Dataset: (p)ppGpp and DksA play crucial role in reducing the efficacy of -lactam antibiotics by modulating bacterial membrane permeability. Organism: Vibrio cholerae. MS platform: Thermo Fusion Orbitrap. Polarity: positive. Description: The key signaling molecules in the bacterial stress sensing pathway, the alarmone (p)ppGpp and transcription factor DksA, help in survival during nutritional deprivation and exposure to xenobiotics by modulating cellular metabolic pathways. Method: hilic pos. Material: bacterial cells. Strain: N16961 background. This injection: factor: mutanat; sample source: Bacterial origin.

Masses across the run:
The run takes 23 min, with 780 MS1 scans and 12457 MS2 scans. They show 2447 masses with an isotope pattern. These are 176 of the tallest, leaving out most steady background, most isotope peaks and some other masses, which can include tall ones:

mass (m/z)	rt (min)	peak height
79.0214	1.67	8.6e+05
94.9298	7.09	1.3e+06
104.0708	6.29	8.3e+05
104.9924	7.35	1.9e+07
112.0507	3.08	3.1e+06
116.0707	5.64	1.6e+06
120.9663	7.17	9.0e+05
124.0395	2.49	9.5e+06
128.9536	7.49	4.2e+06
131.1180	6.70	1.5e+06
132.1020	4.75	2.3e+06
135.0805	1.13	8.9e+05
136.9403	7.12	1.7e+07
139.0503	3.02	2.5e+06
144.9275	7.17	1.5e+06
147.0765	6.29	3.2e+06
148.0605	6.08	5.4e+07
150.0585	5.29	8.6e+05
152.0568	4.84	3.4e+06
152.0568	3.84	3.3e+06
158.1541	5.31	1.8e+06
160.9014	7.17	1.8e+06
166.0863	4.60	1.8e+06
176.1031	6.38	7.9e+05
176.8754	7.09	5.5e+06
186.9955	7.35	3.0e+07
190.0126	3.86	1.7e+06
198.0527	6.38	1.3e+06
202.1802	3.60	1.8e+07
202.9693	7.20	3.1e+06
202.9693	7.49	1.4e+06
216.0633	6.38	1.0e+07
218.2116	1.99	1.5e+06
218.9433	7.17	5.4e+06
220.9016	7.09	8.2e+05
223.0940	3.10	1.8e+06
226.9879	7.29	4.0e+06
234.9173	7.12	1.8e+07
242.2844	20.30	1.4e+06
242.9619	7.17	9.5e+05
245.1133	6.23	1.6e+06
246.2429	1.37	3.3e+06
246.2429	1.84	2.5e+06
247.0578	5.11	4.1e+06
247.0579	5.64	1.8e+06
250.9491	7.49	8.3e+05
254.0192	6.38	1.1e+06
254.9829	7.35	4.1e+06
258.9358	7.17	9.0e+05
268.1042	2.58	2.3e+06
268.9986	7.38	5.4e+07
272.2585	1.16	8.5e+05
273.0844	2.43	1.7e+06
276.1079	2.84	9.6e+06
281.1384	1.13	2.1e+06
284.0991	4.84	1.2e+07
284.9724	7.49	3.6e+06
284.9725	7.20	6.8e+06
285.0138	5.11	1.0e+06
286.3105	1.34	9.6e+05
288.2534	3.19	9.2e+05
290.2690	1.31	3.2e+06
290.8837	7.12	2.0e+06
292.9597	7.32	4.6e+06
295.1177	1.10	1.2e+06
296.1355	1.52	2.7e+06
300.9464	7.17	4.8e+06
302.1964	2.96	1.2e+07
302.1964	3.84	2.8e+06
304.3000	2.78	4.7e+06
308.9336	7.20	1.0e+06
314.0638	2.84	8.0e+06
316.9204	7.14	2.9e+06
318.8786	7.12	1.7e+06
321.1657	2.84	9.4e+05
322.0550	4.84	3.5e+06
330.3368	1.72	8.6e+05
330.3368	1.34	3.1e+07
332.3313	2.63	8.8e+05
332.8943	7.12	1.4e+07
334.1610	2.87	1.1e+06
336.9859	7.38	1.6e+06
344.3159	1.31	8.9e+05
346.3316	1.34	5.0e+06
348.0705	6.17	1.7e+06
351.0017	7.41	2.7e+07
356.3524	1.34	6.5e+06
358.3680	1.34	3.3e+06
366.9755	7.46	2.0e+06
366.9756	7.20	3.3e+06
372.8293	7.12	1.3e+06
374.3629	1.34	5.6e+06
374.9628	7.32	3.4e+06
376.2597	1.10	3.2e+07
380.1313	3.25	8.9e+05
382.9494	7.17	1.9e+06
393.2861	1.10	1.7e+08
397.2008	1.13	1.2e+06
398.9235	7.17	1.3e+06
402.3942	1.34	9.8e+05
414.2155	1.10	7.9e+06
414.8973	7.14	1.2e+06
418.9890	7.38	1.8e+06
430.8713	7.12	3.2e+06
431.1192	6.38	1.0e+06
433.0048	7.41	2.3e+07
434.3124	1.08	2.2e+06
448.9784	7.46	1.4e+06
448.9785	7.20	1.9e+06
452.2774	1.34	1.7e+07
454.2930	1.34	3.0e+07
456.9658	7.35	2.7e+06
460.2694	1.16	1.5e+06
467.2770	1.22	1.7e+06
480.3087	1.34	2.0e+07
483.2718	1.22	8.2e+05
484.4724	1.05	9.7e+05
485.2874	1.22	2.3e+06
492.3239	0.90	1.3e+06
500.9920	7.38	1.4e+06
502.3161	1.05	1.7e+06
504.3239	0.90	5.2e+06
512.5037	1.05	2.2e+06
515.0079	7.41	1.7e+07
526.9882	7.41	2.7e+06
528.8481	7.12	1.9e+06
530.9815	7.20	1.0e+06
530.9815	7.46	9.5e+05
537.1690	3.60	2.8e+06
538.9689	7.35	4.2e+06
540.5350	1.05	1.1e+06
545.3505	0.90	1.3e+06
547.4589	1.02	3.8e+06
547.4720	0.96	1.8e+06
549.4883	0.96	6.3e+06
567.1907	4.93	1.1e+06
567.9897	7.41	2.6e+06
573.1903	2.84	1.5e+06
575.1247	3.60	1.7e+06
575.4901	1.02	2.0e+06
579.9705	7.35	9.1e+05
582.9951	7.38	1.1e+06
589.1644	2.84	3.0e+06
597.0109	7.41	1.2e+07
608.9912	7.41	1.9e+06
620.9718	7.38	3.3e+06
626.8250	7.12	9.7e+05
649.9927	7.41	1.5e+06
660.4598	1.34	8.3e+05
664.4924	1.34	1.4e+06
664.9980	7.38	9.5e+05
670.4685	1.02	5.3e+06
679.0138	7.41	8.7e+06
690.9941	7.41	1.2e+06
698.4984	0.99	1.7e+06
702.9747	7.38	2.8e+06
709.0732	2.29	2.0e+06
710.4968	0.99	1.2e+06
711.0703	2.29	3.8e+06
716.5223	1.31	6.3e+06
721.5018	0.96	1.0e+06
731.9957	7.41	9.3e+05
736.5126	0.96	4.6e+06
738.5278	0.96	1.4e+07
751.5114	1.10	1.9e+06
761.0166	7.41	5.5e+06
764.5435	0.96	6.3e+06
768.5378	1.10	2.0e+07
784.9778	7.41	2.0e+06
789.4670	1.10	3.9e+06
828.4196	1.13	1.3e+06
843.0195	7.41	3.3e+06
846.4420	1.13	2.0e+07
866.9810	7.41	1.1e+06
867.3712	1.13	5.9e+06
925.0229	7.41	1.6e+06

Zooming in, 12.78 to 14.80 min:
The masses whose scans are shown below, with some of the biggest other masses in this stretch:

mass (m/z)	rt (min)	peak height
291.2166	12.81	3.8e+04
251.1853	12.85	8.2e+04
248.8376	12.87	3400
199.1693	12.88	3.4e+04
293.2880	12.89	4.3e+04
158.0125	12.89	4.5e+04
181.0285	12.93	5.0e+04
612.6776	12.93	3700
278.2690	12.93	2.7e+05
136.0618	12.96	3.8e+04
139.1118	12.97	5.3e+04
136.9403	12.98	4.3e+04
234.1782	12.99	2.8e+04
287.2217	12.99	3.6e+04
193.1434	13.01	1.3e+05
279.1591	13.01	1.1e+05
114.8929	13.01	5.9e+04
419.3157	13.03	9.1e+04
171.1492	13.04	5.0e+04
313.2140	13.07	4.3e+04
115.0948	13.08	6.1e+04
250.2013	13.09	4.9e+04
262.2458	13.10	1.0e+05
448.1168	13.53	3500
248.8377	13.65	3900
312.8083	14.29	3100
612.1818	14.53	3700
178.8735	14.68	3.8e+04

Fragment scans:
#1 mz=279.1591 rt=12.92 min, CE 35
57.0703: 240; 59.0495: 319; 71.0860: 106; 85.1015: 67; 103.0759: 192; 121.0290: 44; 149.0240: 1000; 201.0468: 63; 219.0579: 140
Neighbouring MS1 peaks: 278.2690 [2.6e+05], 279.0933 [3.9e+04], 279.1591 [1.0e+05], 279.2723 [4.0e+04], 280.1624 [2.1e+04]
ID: Assigned ions: 149.0240 C8H5O3+, 103.0759 C5H11O2+, 59.0495 C3H7O+, 57.0703 C4H9+. Ion C16H23O4+, likely [M+H]+ of C16H22O4; structure open. Class: Benzene and substituted derivatives.
Ranked candidates for C16H22O4 [M+H]+:
- Dibutyl phthalate, CCCCOC(=O)c1ccccc1C(=O)OCCCC (0.28)
- Octyl hydrogen phthalate, CCCCCCCCOC(=O)c1ccccc1C(=O)O (0.10)
- Diisobutyl phthalate, CC(C)COC(=O)c1ccccc1C(=O)OCC(C)C (0.07)
- other (0.55)

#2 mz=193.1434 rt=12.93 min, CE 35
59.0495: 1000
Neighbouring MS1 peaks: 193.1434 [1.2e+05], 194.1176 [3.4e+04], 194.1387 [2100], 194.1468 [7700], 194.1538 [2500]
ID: Ion C9H21O4+, likely [M+H]+ of C9H20O4; structure open.
Ranked candidates for C9H20O4 [M+H]+:
- CC(CO)OCCCOCCCO (in silico) (0.07)
- OCCCCOCCOCCCO (in silico) (0.04)
- CCOCCC(OCC)OCCO (in silico) (0.03)
- other (0.86)

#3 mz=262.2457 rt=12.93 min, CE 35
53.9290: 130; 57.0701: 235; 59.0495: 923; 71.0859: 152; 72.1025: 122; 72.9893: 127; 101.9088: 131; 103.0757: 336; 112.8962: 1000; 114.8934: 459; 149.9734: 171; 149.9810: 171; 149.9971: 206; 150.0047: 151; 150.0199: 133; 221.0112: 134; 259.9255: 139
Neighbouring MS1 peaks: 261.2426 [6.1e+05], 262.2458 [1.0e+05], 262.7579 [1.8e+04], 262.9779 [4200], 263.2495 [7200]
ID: Ion formula C15H33O3+; adduct and structure open. What was isolated is the M+1 isotope of that ion.

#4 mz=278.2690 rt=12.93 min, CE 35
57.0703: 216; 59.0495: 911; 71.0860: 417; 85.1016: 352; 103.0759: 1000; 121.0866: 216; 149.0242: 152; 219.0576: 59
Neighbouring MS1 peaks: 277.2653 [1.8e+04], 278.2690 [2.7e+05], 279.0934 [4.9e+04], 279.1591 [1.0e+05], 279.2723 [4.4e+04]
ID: Fragment formulas: 121.0866 C5H13O3+, 103.0759 C5H11O2+, 85.1016 C6H13+, 71.0860 C5H11+, 59.0495 C3H7O+, 57.0703 C4H9+. Tentatively 1-[2-(2-methoxyethoxy)ethoxy]decane, CCCCCCCCCCOCCOCCOC or a related isomer (C15H32O3, [M+NH4]+). Class: Organooxygen compounds.

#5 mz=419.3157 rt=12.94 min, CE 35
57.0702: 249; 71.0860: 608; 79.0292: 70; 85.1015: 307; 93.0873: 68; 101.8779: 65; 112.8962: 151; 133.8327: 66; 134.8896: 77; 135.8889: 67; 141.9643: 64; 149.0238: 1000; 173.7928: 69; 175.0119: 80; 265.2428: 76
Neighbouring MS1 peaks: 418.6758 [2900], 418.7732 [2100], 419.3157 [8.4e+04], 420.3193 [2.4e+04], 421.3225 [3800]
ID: Ion C26H43O4+, likely [M+H]+ of C26H42O4; structure open. Class: Benzene and substituted derivatives. A better scan would help confirm this.

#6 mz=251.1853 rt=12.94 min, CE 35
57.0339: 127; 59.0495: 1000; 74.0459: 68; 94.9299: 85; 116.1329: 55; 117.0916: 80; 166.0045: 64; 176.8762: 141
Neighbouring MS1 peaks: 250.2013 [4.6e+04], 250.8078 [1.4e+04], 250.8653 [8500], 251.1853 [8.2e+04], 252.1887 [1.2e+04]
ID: Assigned product ions: 117.0916 C6H13O2+, 59.0495 C3H7O+, 57.0339 C3H5O+. Tentatively Tetrapropylene glycol, CC(O)COC(C)COC(C)COC(C)CO (C12H26O5, [M+H]+). Class: Organooxygen compounds.
Ranked candidates for C12H26O5 [M+H]+:
- Tetrapropylene glycol, CC(O)COC(C)COC(C)COC(C)CO (0.52)
- CC(O)COC(C)COCC(C)OCC(C)O (0.06)
- 1-[2-[2-(2-hydroxypropoxy)propoxy]propoxy]propan-2-ol, CC(O)COCC(C)OCC(C)OCC(C)O (0.05)
- CC(O)COCC(C)OC(C)COCC(C)O (0.05)
- 3-[3-[3-(3-hydroxypropoxy)propoxy]propoxy]propan-1-ol, OCCCOCCCOCCCOCCCO (0.05)
- other (0.27)

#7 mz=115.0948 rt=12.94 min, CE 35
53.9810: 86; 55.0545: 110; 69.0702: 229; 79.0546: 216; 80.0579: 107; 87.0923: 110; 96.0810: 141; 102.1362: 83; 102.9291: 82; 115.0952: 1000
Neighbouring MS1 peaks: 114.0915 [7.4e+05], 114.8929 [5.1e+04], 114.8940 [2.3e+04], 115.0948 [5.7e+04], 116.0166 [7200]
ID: Tentatively Caprolactam, OC1=NCCCCC1 (C6H11NO, [M+H]+). What was isolated is the M+1 isotope of that ion. The spectrum may be mixed.

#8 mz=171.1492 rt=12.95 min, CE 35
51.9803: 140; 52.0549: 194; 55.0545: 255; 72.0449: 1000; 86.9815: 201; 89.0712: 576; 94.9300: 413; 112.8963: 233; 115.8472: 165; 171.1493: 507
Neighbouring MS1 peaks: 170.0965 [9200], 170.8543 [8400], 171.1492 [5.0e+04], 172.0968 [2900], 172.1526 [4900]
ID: Ion C9H19N2O+, likely [M+H]+ of C9H18N2O; structure open. A better scan would help confirm this.
Ranked candidates for C9H18N2O [M+H]+:
- 3-Cyclohexyl-1,1-dimethylurea, CN(C)C(=O)NC1CCCCC1 (0.42)
- N,N,4,4,6-pentamethyl-5,6-dihydro-1,3-oxazin-2-amine, CC1CC(C)(C)N=C(N(C)C)O1 (0.03)
- other (0.55)

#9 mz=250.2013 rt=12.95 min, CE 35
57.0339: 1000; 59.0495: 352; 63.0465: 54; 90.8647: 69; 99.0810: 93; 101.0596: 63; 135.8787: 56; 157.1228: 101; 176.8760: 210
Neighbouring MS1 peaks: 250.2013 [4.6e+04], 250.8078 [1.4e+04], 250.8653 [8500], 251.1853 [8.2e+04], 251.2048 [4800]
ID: Peaks explained: 157.1228 C9H17O2+, 59.0495 C3H7O+, 57.0339 C3H5O+. Best ion formula, uncertain: C12H28NO4+.
Ranked candidates for C12H24O4 [M+NH4]+:
- C=CCOCC(C)OCC(C)OCC(C)O (0.31)
- 2-[2-(2-prop-2-enoxypropoxy)propoxy]propan-1-ol, C=CCOC(C)COC(C)COC(C)CO (0.05)
- other (0.64)

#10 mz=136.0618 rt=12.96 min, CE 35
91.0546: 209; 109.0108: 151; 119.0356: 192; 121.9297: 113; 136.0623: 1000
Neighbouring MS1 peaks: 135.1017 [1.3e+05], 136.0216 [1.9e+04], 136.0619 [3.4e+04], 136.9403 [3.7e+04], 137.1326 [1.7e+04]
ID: Neutral losses: NH3 to 119.0356. Ion formula C5H6N5+; adduct and structure open.

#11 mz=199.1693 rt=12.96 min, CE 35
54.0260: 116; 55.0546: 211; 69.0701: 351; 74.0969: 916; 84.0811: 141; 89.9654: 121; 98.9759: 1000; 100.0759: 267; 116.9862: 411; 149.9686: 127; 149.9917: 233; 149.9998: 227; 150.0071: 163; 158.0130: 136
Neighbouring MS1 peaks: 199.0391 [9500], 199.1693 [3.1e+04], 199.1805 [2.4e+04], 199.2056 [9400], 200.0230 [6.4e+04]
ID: No confident formula. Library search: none. The spectrum may be mixed.

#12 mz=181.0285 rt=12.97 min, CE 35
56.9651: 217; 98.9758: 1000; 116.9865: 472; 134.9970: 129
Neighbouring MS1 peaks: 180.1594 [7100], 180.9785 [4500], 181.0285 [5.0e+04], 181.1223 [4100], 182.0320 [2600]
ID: Likely inorganic or metal-containing ion.

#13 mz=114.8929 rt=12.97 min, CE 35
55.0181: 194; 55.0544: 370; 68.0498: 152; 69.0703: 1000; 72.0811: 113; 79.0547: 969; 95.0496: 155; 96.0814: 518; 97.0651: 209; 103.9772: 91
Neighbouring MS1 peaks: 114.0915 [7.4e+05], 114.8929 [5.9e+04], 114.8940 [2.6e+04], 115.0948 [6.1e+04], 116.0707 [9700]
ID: No confident formula. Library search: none. The spectrum may be mixed.

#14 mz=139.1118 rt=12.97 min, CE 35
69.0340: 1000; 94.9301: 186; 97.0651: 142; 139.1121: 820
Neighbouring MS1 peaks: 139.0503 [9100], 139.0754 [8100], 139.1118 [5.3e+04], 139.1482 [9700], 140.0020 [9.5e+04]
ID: Neutral losses: C3H6 to 97.0651. Assigned product ions: 97.0651 C6H9O+, 69.0340 C4H5O+. Tentatively Isophorone, CC1=CC(=O)CC(C)(C)C1 (C9H14O, [M+H]+).
Ranked candidates for C9H14O [M+H]+:
- Isophorone, CC1=CC(=O)CC(C)(C)C1 (0.53)
- 3,4,5-trimethylcyclohex-2-en-1-one, CC1=CC(=O)CC(C)C1C (0.07)
- 4-ethyl-3,4-dimethylcyclopent-2-en-1-one, CCC1(C)CC(=O)C=C1C (0.05)
- 5-ethyl-3-methylcyclohex-2-en-1-one, CCC1CC(=O)C=C(C)C1 (0.03)
- other (0.32)

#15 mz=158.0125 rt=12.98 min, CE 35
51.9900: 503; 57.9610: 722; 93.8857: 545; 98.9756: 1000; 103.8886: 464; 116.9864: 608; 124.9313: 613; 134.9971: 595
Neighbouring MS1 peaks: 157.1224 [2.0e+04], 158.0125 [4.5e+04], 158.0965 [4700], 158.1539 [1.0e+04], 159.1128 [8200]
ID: Likely inorganic or metal-containing ion.

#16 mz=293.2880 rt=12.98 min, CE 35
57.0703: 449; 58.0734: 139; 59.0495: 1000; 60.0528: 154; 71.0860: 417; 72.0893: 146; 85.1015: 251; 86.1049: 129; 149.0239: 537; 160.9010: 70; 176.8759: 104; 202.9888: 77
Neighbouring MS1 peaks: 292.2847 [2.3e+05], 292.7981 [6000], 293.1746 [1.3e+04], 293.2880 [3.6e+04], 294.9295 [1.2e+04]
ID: Ion C16H38NO3+, likely [M+NH4]+ of C16H34O3; structure open. What was isolated is the M+1 isotope of that ion.

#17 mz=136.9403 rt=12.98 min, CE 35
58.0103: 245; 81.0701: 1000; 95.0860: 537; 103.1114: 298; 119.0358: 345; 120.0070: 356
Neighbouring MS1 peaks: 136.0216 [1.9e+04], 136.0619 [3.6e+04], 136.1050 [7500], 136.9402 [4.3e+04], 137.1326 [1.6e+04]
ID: No confident formula. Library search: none.

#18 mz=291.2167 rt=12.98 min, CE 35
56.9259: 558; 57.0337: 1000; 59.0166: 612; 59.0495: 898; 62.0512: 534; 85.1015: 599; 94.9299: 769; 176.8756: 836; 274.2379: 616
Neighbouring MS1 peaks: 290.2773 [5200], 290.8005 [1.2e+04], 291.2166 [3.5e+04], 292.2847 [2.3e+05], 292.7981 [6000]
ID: Fragment formulas: 59.0495 C3H7O+, 57.0337 C3H5O+. Best ion formula, uncertain: C15H31O5+. Much of the strong signal is not assigned to this ion.

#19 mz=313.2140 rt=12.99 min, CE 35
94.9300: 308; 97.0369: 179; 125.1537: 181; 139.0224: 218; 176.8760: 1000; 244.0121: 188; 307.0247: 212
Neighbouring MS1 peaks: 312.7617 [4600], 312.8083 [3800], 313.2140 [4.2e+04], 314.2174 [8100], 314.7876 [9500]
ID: Ion formula C16H34KO3+; adduct and structure open. This ion alone may not settle the call. Much of the strong signal is not assigned to this ion.

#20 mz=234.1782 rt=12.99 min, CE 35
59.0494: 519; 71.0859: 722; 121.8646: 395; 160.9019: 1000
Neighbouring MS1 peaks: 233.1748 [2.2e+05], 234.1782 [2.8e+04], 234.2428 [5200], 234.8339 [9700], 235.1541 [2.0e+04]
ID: Best ion formula, uncertain: C12H25O4+. What was isolated is the M+1 isotope of that ion.

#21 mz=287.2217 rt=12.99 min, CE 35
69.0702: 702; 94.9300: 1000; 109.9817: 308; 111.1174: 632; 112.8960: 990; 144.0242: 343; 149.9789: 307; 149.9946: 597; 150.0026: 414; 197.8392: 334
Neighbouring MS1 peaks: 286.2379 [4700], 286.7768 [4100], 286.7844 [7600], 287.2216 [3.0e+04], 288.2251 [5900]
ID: Assigned ions: 111.1174 C8H15+, 69.0702 C5H9+. Best ion formula, uncertain: C16H31O4+. Much of the strong signal is not assigned to this ion.

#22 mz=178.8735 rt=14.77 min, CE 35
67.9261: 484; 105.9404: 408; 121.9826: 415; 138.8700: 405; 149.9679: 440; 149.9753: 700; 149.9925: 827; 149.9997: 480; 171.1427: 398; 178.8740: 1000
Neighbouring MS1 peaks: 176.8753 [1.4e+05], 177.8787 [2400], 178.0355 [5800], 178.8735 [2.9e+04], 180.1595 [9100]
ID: Likely inorganic or metal-containing ion.

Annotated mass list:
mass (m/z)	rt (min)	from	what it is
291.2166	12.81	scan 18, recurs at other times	tentatively C15H31O5+ (the spectrum may be mixed) (perhaps background, or a peak's tail)
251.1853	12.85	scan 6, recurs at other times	tentatively Tetrapropylene glycol, C12H26O5 [M+H]+, usually a lab contaminant (perhaps background, or a peak's tail)
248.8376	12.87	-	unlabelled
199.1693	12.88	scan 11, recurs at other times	unlabelled (perhaps background, or a peak's tail)
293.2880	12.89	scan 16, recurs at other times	perhaps an isotope peak of C16H38NO3+ (perhaps background, or a peak's tail)
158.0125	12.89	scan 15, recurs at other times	probably an inorganic or metal-containing ion (perhaps background, or a peak's tail)
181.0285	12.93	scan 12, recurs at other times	probably an inorganic or metal-containing ion (perhaps background, or a peak's tail)
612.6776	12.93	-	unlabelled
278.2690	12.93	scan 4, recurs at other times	tentatively 1-[2-(2-methoxyethoxy)ethoxy]decane or an isomer, C15H32O3 [M+NH4]+, usually a lab contaminant (perhaps background, or a peak's tail)
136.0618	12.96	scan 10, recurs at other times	probably C5H6N5+ (perhaps background, or a peak's tail)
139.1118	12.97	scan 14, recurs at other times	tentatively Isophorone, C9H14O [M+H]+ (perhaps background, or a peak's tail)
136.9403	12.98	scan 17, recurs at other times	unlabelled (perhaps background, or a peak's tail)
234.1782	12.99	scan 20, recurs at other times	perhaps an isotope peak of C12H25O4+ (perhaps background, or a peak's tail)
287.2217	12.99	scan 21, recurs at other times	tentatively C16H31O4+ (the spectrum may be mixed) (perhaps background, or a peak's tail)
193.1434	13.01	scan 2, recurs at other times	probably C9H20O4 [M+H]+ (perhaps background, or a peak's tail)
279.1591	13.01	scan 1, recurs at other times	probably C16H22O4 [M+H]+ (perhaps background, or a peak's tail)
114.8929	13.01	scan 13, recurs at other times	unlabelled (perhaps background, or a peak's tail)
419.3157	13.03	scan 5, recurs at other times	probably C26H42O4 [M+H]+ (perhaps background, or a peak's tail)
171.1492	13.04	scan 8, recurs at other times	probably C9H18N2O [M+H]+ (perhaps background, or a peak's tail)
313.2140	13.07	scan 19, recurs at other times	probably C16H34KO3+ (the spectrum may be mixed) (perhaps background, or a peak's tail)
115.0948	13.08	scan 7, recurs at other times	perhaps an isotope peak of C6H12NO+ (perhaps background, or a peak's tail)
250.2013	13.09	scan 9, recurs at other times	tentatively C12H28NO4+ (perhaps background, or a peak's tail)
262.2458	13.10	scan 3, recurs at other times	perhaps an isotope peak of C15H33O3+ (perhaps background, or a peak's tail)
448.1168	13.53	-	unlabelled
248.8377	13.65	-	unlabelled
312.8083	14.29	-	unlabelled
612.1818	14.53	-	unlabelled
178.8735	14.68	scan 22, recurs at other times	probably an inorganic or metal-containing ion (perhaps background, or a peak's tail)